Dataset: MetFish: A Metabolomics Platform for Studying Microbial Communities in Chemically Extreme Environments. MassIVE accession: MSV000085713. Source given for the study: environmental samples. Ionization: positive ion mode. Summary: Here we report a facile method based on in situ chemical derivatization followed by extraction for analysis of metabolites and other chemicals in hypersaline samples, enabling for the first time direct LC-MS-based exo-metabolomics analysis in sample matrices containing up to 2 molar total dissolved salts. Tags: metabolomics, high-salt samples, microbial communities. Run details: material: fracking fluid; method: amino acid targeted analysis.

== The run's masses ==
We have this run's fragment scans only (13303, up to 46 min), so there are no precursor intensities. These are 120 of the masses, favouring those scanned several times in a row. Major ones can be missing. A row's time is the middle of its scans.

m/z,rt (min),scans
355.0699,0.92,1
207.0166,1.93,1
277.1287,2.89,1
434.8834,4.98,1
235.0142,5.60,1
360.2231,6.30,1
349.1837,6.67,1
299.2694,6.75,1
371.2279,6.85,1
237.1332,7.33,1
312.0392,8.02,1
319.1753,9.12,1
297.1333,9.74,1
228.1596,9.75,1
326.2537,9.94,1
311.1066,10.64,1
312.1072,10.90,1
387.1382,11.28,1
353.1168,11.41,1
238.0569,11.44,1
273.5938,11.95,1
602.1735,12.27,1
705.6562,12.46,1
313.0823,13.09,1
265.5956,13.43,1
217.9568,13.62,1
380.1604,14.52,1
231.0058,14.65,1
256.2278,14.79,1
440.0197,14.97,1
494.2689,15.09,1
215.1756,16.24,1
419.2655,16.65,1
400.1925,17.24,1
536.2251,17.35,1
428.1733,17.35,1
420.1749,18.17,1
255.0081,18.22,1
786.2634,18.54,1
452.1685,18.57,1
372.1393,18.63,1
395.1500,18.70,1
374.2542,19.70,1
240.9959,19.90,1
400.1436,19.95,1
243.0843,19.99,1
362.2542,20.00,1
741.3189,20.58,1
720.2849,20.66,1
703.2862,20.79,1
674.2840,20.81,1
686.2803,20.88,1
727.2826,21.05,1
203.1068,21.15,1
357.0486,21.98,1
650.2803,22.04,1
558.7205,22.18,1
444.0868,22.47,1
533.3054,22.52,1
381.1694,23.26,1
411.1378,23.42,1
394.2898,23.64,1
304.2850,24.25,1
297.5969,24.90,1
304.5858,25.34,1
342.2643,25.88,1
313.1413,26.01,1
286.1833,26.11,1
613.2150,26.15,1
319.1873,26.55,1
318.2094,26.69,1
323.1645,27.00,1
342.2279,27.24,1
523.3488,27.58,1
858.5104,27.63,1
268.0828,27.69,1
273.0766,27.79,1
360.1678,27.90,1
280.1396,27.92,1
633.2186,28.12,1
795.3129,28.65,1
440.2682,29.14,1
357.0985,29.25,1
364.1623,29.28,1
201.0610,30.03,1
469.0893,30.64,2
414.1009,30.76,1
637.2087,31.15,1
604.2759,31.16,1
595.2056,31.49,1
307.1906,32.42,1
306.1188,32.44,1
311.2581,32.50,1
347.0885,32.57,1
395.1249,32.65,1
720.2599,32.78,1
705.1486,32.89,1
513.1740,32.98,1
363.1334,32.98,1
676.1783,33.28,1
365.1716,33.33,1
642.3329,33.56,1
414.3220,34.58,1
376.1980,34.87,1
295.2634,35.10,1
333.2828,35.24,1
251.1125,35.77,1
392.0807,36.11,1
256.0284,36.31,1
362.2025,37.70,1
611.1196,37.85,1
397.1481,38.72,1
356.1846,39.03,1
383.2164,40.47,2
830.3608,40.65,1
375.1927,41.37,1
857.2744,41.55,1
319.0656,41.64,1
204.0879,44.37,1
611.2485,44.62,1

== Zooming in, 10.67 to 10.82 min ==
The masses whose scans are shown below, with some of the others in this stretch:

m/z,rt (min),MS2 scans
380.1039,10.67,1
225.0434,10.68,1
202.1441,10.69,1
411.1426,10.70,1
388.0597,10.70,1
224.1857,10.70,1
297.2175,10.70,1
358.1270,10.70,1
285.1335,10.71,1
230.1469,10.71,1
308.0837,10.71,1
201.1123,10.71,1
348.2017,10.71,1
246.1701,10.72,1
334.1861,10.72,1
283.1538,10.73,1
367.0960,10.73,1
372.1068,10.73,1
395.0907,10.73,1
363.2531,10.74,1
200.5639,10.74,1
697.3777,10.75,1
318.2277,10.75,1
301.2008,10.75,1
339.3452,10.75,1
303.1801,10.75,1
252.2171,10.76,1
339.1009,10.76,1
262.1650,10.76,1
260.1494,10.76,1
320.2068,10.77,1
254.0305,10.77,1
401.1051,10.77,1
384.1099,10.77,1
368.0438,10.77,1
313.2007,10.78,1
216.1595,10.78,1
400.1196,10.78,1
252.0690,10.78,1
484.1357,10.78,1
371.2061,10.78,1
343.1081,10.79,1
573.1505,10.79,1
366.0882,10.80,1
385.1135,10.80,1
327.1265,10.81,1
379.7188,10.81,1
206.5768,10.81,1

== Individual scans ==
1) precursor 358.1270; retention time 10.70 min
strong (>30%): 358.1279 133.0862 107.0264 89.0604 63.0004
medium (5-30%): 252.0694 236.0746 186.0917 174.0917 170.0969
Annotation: Fragments with one fitting formula: 89.0604 C4H9O2+. Candidate ion formulas, none certain: C12H25NO9P+, score 0.49.

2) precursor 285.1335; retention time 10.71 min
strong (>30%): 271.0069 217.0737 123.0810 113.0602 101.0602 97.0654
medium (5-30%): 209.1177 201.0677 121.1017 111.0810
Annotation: Ion formula probably C14H21O6+. Estimated probability 0.88.
Assigned peaks: 209.1177 = C12H17O3+; 123.0810 = C8H11O+; 121.1017 = C9H13+; 113.0602 = C6H9O2+; 111.0810 = C7H11O+; 101.0602 = C5H9O2+; 97.0654 = C6H9O+

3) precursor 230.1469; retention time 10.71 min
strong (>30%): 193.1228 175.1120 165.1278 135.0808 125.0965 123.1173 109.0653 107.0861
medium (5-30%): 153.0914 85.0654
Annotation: No annotation.

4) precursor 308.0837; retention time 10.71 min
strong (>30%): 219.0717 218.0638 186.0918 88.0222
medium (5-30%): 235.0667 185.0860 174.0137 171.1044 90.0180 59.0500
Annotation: Fragments with one fitting formula: 59.0500 C3H7O+.

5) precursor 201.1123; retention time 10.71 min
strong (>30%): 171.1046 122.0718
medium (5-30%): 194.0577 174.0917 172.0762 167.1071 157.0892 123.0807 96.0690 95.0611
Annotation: Ion formula probably C10H17O4+.

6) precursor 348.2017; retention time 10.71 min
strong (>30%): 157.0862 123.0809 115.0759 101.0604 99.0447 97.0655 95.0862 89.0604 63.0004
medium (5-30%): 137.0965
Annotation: Candidate ion formulas, none certain: C16H30NO7+, score 0.64. Top candidate: [M+NH4]+ of C16H26O7. Assuming C16H30NO7+: assigned product ions: 157.0862 C8H13O3+, 137.0965 C9H13O+, 123.0809 C8H11O+, 115.0759 C6H11O2+, 101.0604 C5H9O2+, 99.0447 C5H7O2+, 97.0655 C6H9O+, 95.0862 C7H11+, 89.0604 C4H9O2+.

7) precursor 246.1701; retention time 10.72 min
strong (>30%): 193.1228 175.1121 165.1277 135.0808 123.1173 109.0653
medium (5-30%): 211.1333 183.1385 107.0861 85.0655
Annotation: Composition C12H24NO4+; not identified further. Estimated probability 1.00.
Assigned peaks: 211.1333 = C12H19O3+; 193.1228 = C12H17O2+; 183.1385 = C11H19O2+; 175.1121 = C12H15O+; 165.1277 = C11H17O+; 135.0808 = C9H11O+; 123.1173 = C9H15+; 109.0653 = C7H9O+; 107.0861 = C8H11+; 85.0655 = C5H9O+

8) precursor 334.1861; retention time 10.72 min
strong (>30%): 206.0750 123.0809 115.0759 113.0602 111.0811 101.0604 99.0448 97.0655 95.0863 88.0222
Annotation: Likely formula C15H24O7 ([M+NH4]+, ion C15H28NO7+). Estimated probability 0.89.
Assigned peaks: 123.0809 = C8H11O+; 115.0759 = C6H11O2+; 113.0602 = C6H9O2+; 111.0811 = C7H11O+; 101.0604 = C5H9O2+; 99.0448 = C5H7O2+; 97.0655 = C6H9O+; 95.0863 = C7H11+

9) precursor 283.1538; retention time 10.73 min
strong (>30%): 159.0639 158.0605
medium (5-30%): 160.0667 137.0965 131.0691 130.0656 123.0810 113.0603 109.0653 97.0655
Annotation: Mass differences fit C6H10O4 to 137.0965. Fragments with one fitting formula: 137.0965 C9H13O+, 130.0656 C9H8N+, 123.0810 C8H11O+, 113.0603 C6H9O2+, 109.0653 C7H9O+, 97.0655 C6H9O+.

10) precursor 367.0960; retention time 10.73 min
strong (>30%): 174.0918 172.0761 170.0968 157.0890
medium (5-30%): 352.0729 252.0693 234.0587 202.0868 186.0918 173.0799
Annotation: [M+H]+ of C16H18N2O6S; best candidate, uncertain: CN(C)c1cccc2c(S(=O)(=O)NC(CC(=O)O)C(=O)O)cccc12. Estimated probability 0.52.
Assigned peaks: 352.0729 = C15H16N2O6S+•; 252.0693 = C12H14NO3S+; 234.0587 = C12H12NO2S+; 202.0868 = C12H12NO2+; 186.0918 = C12H12NO+; 172.0761 = C11H10NO+; 157.0890 = C11H11N+•
Possible structures for C16H18N2O6S [M+H]+ (probability): CN(C)c1cccc2c(S(=O)(=O)NC(CC(=O)O)C(=O)O)cccc12: 0.52; CN(C)c1cccc2c(S(=O)(=O)N(CC(=O)O)CC(=O)O)cccc12: 0.06; not listed: 0.42

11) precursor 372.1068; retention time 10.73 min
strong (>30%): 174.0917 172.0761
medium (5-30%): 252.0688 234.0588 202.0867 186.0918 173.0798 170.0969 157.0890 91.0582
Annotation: Unknown.

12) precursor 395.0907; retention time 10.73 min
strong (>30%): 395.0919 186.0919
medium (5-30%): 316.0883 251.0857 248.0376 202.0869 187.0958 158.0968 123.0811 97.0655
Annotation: Fragments with one fitting formula: 158.0968 C11H12N+, 123.0811 C8H11O+, 97.0655 C6H9O+.

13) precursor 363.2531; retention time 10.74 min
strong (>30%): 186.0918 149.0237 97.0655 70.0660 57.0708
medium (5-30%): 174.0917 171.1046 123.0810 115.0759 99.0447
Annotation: Fragments with one fitting formula: 123.0810 C8H11O+, 115.0759 C6H11O2+, 99.0447 C5H7O2+, 97.0655 C6H9O+, 70.0660 C4H8N+, 57.0708 C4H9+.

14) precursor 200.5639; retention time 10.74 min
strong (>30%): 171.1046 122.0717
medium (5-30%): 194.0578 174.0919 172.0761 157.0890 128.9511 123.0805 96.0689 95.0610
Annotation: Not annotated.

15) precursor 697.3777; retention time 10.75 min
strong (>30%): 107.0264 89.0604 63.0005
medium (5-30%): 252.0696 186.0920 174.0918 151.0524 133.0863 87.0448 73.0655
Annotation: Fragments with one fitting formula: 89.0604 C4H9O2+, 87.0448 C4H7O2+, 73.0655 C4H9O+.

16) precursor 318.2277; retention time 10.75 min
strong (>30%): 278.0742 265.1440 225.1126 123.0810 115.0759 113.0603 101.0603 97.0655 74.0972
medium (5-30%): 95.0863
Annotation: Ion formula probably C16H32NO5+. Estimated probability 0.57.
Assigned peaks: 123.0810 = C8H11O+; 115.0759 = C6H11O2+; 113.0603 = C6H9O2+; 101.0603 = C5H9O2+; 97.0655 = C6H9O+; 95.0863 = C7H11+; 74.0972 = C4H12N+

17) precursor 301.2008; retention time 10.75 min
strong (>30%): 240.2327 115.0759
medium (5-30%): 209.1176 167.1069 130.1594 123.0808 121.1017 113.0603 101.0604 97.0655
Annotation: Fragments with one fitting formula: 130.1594 C8H20N+, 123.0808 C8H11O+, 121.1017 C9H13+, 115.0759 C6H11O2+, 113.0603 C6H9O2+, 101.0604 C5H9O2+, 97.0655 C6H9O+.

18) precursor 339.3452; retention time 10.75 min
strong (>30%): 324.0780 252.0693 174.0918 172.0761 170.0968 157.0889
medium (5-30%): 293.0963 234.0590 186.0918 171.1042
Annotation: Unassigned.

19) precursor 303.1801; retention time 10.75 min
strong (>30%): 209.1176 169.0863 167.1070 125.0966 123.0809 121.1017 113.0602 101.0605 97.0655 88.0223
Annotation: Ion formula probably C15H27O6+. Estimated probability 0.72.
Assigned peaks: 209.1176 = C12H17O3+; 169.0863 = C9H13O3+; 167.1070 = C10H15O2+; 125.0966 = C8H13O+; 123.0809 = C8H11O+; 121.1017 = C9H13+; 113.0602 = C6H9O2+; 101.0605 = C5H9O2+; 97.0655 = C6H9O+

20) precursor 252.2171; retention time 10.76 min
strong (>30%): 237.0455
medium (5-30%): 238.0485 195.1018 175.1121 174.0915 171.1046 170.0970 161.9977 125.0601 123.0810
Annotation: Ion formula probably C12H30NO4+. This spectrum alone may not be enough to confirm it.

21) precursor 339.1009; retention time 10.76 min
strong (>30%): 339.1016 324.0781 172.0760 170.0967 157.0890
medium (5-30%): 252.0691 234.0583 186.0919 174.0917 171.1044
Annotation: [M+H]+ of C15H18N2O5S; best candidate, uncertain: CN(C)c1cccc2c(S(=O)(=O)NC(CO)C(=O)O)cccc12. Estimated probability 0.56.
Assigned peaks: 339.1016 = precursor; 324.0781 = C14H16N2O5S+•; 252.0691 = C12H14NO3S+; 186.0919 = C12H12NO+; 172.0760 = C11H10NO+; 157.0890 = C11H11N+•
Possible structures for C15H18N2O5S [M+H]+ (probability): CN(C)c1cccc2c(S(=O)(=O)NC(CO)C(=O)O)cccc12: 0.56; not listed: 0.44

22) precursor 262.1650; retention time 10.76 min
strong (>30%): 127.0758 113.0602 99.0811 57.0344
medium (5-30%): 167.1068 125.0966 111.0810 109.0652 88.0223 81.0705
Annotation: Likely formula C12H20O5 ([M+NH4]+, ion C12H24NO5+). Estimated probability 0.96.
Assigned peaks: 167.1068 = C10H15O2+; 127.0758 = C7H11O2+; 125.0966 = C8H13O+; 113.0602 = C6H9O2+; 111.0810 = C7H11O+; 109.0652 = C7H9O+; 99.0811 = C6H11O+; 81.0705 = C6H9+; 57.0344 = C3H5O+

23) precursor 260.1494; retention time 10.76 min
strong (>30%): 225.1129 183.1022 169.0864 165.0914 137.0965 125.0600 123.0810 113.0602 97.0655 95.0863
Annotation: Likely formula C12H18O5 ([M+NH4]+, ion C12H22NO5+). Estimated probability 0.95.
Assigned peaks: 225.1129 = C12H17O4+; 183.1022 = C10H15O3+; 169.0864 = C9H13O3+; 165.0914 = C10H13O2+; 137.0965 = C9H13O+; 125.0600 = C7H9O2+; 123.0810 = C8H11O+; 113.0602 = C6H9O2+; 97.0655 = C6H9O+; 95.0863 = C7H11+

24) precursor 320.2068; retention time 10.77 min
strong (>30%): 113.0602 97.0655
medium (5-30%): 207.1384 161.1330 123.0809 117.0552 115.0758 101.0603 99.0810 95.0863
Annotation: Likely formula C15H26O6 ([M+NH4]+, ion C15H30NO6+). Estimated probability 0.93.
Assigned peaks: 207.1384 = C13H19O2+; 161.1330 = C12H17+; 123.0809 = C8H11O+; 117.0552 = C5H9O3+; 115.0758 = C6H11O2+; 113.0602 = C6H9O2+; 101.0603 = C5H9O2+; 99.0810 = C6H11O+; 97.0655 = C6H9O+; 95.0863 = C7H11+

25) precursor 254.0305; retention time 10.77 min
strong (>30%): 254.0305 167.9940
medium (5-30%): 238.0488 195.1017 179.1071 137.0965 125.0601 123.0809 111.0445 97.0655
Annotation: Ion formula probably C11H12NO2S2+. Estimated probability 0.51.
Assigned peaks: 254.0305 = precursor; 167.9940 = C7H6NS2+; 125.0601 = C7H9O2+; 123.0809 = C8H11O+; 111.0445 = C6H7O2+; 97.0655 = C6H9O+

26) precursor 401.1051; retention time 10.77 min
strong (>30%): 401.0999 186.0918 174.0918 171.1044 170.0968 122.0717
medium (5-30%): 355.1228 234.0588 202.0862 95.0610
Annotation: Fragments with one fitting formula: 122.0717 C6H8N3+, 95.0610 C5H7N2+.

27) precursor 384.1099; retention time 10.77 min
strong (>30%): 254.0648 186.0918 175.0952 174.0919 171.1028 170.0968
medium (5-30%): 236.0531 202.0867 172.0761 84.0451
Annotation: Fragments with one fitting formula: 84.0451 C4H6NO+.

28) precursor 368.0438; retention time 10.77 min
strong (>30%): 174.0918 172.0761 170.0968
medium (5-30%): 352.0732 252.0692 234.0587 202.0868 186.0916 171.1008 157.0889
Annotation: Candidate ion formulas, none certain: C15H14NO8S+, score 0.54. Assuming C15H14NO8S+: peaks explained: 252.0692 C12H14NO3S+, 234.0587 C12H12NO2S+, 202.0868 C12H12NO2+, 186.0916 C12H12NO+, 172.0761 C11H10NO+.

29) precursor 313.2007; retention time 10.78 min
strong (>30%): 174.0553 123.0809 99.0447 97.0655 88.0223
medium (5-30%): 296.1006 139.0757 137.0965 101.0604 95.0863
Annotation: Ion formula probably C17H29O5+. This spectrum alone may not be enough to confirm it. Estimated probability 0.64.
Assigned peaks: 139.0757 = C8H11O2+; 137.0965 = C9H13O+; 123.0809 = C8H11O+; 101.0604 = C5H9O2+; 99.0447 = C5H7O2+; 97.0655 = C6H9O+; 95.0863 = C7H11+

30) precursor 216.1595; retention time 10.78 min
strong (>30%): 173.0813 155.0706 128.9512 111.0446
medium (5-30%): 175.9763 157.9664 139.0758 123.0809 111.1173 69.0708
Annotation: Likely formula C11H18O3 ([M+NH4]+, ion C11H22NO3+). Some main peaks are unassigned, so the spectrum may be mixed.

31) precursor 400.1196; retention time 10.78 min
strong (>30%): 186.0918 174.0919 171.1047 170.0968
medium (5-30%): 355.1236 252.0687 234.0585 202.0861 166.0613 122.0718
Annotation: Fragments with one fitting formula: 166.0613 C7H8N3O2+, 122.0718 C6H8N3+.

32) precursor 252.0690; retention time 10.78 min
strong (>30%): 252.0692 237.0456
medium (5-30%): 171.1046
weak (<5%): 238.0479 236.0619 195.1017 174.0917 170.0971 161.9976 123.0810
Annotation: [M+H]+ of C12H13NO3S; a weak lead is Dansyl acid, CN(C)c1cccc2c(S(=O)(=O)O)cccc12 or something close to it. Estimated probability 0.50. Likely class: Naphthalenes.
Assigned peaks: 252.0692 = precursor; 237.0456 = C11H11NO3S+•; 123.0810 = C8H11O+
Possible structures for C12H13NO3S [M+H]+ (probability): Dansyl acid, CN(C)c1cccc2c(S(=O)(=O)O)cccc12: 0.08; 5-(dimethylamino)-2-naphthalenesulfonic acid, CN(C)c1cccc2cc(S(=O)(=O)O)ccc12: 0.04; not listed: 0.88

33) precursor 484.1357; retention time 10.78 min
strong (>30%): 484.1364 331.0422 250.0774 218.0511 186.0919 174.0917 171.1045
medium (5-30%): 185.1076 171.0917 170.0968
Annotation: [M+H]+ of C24H25N3O4S2; best candidate, uncertain: CN(C)c1cccc2c(S(=O)(=O)NS(=O)(=O)c3cccc4c(N(C)C)cccc34)cccc12. Estimated probability 0.56.
Assigned peaks: 484.1364 = precursor; 250.0774 = C12H14N2O2S+•; 218.0511 = C11H10N2OS+•; 186.0919 = C12H12NO+; 185.1076 = C12H13N2+
Possible structures for C24H25N3O4S2 [M+H]+ (probability): CN(C)c1cccc2c(S(=O)(=O)NS(=O)(=O)c3cccc4c(N(C)C)cccc34)cccc12: 0.56; not listed: 0.44

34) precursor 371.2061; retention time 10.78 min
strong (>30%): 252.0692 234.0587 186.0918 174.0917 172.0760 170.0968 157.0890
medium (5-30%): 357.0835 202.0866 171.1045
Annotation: Not annotated.

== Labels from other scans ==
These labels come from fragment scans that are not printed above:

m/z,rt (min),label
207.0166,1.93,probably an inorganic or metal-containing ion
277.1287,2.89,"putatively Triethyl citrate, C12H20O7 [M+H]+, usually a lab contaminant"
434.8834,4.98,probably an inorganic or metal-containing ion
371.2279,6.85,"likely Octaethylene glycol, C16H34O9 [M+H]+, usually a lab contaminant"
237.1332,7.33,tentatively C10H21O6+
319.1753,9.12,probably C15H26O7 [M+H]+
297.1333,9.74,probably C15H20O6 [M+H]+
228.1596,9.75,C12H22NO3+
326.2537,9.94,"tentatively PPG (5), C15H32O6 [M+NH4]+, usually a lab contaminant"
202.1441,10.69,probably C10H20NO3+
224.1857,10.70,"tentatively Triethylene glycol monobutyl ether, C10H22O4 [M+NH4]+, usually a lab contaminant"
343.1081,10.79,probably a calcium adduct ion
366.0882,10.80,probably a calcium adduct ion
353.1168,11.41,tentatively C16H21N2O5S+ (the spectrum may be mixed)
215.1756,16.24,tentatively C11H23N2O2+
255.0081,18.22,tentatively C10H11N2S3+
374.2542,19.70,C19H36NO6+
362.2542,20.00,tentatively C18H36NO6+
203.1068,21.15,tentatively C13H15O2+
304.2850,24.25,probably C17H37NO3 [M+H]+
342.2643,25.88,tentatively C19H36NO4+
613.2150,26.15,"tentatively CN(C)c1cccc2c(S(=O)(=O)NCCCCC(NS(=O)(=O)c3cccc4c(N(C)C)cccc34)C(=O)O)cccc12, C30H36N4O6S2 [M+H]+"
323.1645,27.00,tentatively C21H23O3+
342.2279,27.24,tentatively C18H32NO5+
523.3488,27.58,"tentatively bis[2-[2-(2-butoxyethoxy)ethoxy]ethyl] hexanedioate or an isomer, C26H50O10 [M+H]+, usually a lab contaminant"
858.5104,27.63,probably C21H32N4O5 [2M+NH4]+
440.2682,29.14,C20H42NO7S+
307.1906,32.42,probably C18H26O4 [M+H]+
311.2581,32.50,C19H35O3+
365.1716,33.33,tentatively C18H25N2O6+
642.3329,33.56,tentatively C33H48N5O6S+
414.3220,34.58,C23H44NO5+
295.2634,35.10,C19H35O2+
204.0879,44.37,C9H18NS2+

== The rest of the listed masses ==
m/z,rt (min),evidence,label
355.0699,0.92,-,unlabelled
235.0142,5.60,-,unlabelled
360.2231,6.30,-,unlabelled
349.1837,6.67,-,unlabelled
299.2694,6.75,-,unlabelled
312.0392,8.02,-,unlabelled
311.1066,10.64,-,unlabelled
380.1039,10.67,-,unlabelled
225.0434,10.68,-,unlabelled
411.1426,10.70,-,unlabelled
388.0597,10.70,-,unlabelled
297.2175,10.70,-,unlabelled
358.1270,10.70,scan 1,unlabelled
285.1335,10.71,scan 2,tentatively C14H21O6+
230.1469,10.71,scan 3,unlabelled
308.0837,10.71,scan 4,unlabelled
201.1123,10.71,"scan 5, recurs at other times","tentatively C10H17O4+ (perhaps background, or a peak's tail)"
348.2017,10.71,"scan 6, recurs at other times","unlabelled (perhaps background, or a peak's tail)"
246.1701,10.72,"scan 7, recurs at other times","C12H24NO4+ (perhaps background, or a peak's tail)"
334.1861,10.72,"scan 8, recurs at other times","probably C15H24O7 [M+NH4]+ (perhaps background, or a peak's tail)"
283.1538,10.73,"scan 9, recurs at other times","unlabelled (perhaps background, or a peak's tail)"
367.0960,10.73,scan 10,"tentatively CN(C)c1cccc2c(S(=O)(=O)NC(CC(=O)O)C(=O)O)cccc12, C16H18N2O6S [M+H]+"
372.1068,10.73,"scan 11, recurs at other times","unlabelled (perhaps background, or a peak's tail)"
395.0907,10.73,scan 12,unlabelled
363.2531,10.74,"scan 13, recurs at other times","unlabelled (perhaps background, or a peak's tail)"
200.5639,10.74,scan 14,unlabelled
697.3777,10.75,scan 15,unlabelled
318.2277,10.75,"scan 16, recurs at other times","tentatively C16H32NO5+ (perhaps background, or a peak's tail)"
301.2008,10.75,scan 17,unlabelled
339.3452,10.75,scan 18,unlabelled
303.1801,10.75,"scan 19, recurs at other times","tentatively C15H27O6+ (perhaps background, or a peak's tail)"
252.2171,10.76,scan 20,tentatively C12H30NO4+
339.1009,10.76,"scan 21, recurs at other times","tentatively CN(C)c1cccc2c(S(=O)(=O)NC(CO)C(=O)O)cccc12, C15H18N2O5S [M+H]+ (perhaps background, or a peak's tail)"
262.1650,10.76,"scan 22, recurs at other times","probably C12H20O5 [M+NH4]+ (perhaps background, or a peak's tail)"
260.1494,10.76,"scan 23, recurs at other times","probably C12H18O5 [M+NH4]+ (perhaps background, or a peak's tail)"
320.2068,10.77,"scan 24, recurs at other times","probably C15H26O6 [M+NH4]+ (perhaps background, or a peak's tail)"
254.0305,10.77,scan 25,tentatively C11H12NO2S2+
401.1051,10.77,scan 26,unlabelled
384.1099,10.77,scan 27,unlabelled
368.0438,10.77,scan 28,unlabelled
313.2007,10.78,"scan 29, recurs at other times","tentatively C17H29O5+ (perhaps background, or a peak's tail)"
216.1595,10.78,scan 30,probably C11H18O3 [M+NH4]+ (the spectrum may be mixed)
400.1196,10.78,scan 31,unlabelled
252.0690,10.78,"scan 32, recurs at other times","tentatively Dansyl acid or an isomer, C12H13NO3S [M+H]+ (perhaps background, or a peak's tail)"
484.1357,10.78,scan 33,"tentatively CN(C)c1cccc2c(S(=O)(=O)NS(=O)(=O)c3cccc4c(N(C)C)cccc34)cccc12, C24H25N3O4S2 [M+H]+"
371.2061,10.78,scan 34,unlabelled
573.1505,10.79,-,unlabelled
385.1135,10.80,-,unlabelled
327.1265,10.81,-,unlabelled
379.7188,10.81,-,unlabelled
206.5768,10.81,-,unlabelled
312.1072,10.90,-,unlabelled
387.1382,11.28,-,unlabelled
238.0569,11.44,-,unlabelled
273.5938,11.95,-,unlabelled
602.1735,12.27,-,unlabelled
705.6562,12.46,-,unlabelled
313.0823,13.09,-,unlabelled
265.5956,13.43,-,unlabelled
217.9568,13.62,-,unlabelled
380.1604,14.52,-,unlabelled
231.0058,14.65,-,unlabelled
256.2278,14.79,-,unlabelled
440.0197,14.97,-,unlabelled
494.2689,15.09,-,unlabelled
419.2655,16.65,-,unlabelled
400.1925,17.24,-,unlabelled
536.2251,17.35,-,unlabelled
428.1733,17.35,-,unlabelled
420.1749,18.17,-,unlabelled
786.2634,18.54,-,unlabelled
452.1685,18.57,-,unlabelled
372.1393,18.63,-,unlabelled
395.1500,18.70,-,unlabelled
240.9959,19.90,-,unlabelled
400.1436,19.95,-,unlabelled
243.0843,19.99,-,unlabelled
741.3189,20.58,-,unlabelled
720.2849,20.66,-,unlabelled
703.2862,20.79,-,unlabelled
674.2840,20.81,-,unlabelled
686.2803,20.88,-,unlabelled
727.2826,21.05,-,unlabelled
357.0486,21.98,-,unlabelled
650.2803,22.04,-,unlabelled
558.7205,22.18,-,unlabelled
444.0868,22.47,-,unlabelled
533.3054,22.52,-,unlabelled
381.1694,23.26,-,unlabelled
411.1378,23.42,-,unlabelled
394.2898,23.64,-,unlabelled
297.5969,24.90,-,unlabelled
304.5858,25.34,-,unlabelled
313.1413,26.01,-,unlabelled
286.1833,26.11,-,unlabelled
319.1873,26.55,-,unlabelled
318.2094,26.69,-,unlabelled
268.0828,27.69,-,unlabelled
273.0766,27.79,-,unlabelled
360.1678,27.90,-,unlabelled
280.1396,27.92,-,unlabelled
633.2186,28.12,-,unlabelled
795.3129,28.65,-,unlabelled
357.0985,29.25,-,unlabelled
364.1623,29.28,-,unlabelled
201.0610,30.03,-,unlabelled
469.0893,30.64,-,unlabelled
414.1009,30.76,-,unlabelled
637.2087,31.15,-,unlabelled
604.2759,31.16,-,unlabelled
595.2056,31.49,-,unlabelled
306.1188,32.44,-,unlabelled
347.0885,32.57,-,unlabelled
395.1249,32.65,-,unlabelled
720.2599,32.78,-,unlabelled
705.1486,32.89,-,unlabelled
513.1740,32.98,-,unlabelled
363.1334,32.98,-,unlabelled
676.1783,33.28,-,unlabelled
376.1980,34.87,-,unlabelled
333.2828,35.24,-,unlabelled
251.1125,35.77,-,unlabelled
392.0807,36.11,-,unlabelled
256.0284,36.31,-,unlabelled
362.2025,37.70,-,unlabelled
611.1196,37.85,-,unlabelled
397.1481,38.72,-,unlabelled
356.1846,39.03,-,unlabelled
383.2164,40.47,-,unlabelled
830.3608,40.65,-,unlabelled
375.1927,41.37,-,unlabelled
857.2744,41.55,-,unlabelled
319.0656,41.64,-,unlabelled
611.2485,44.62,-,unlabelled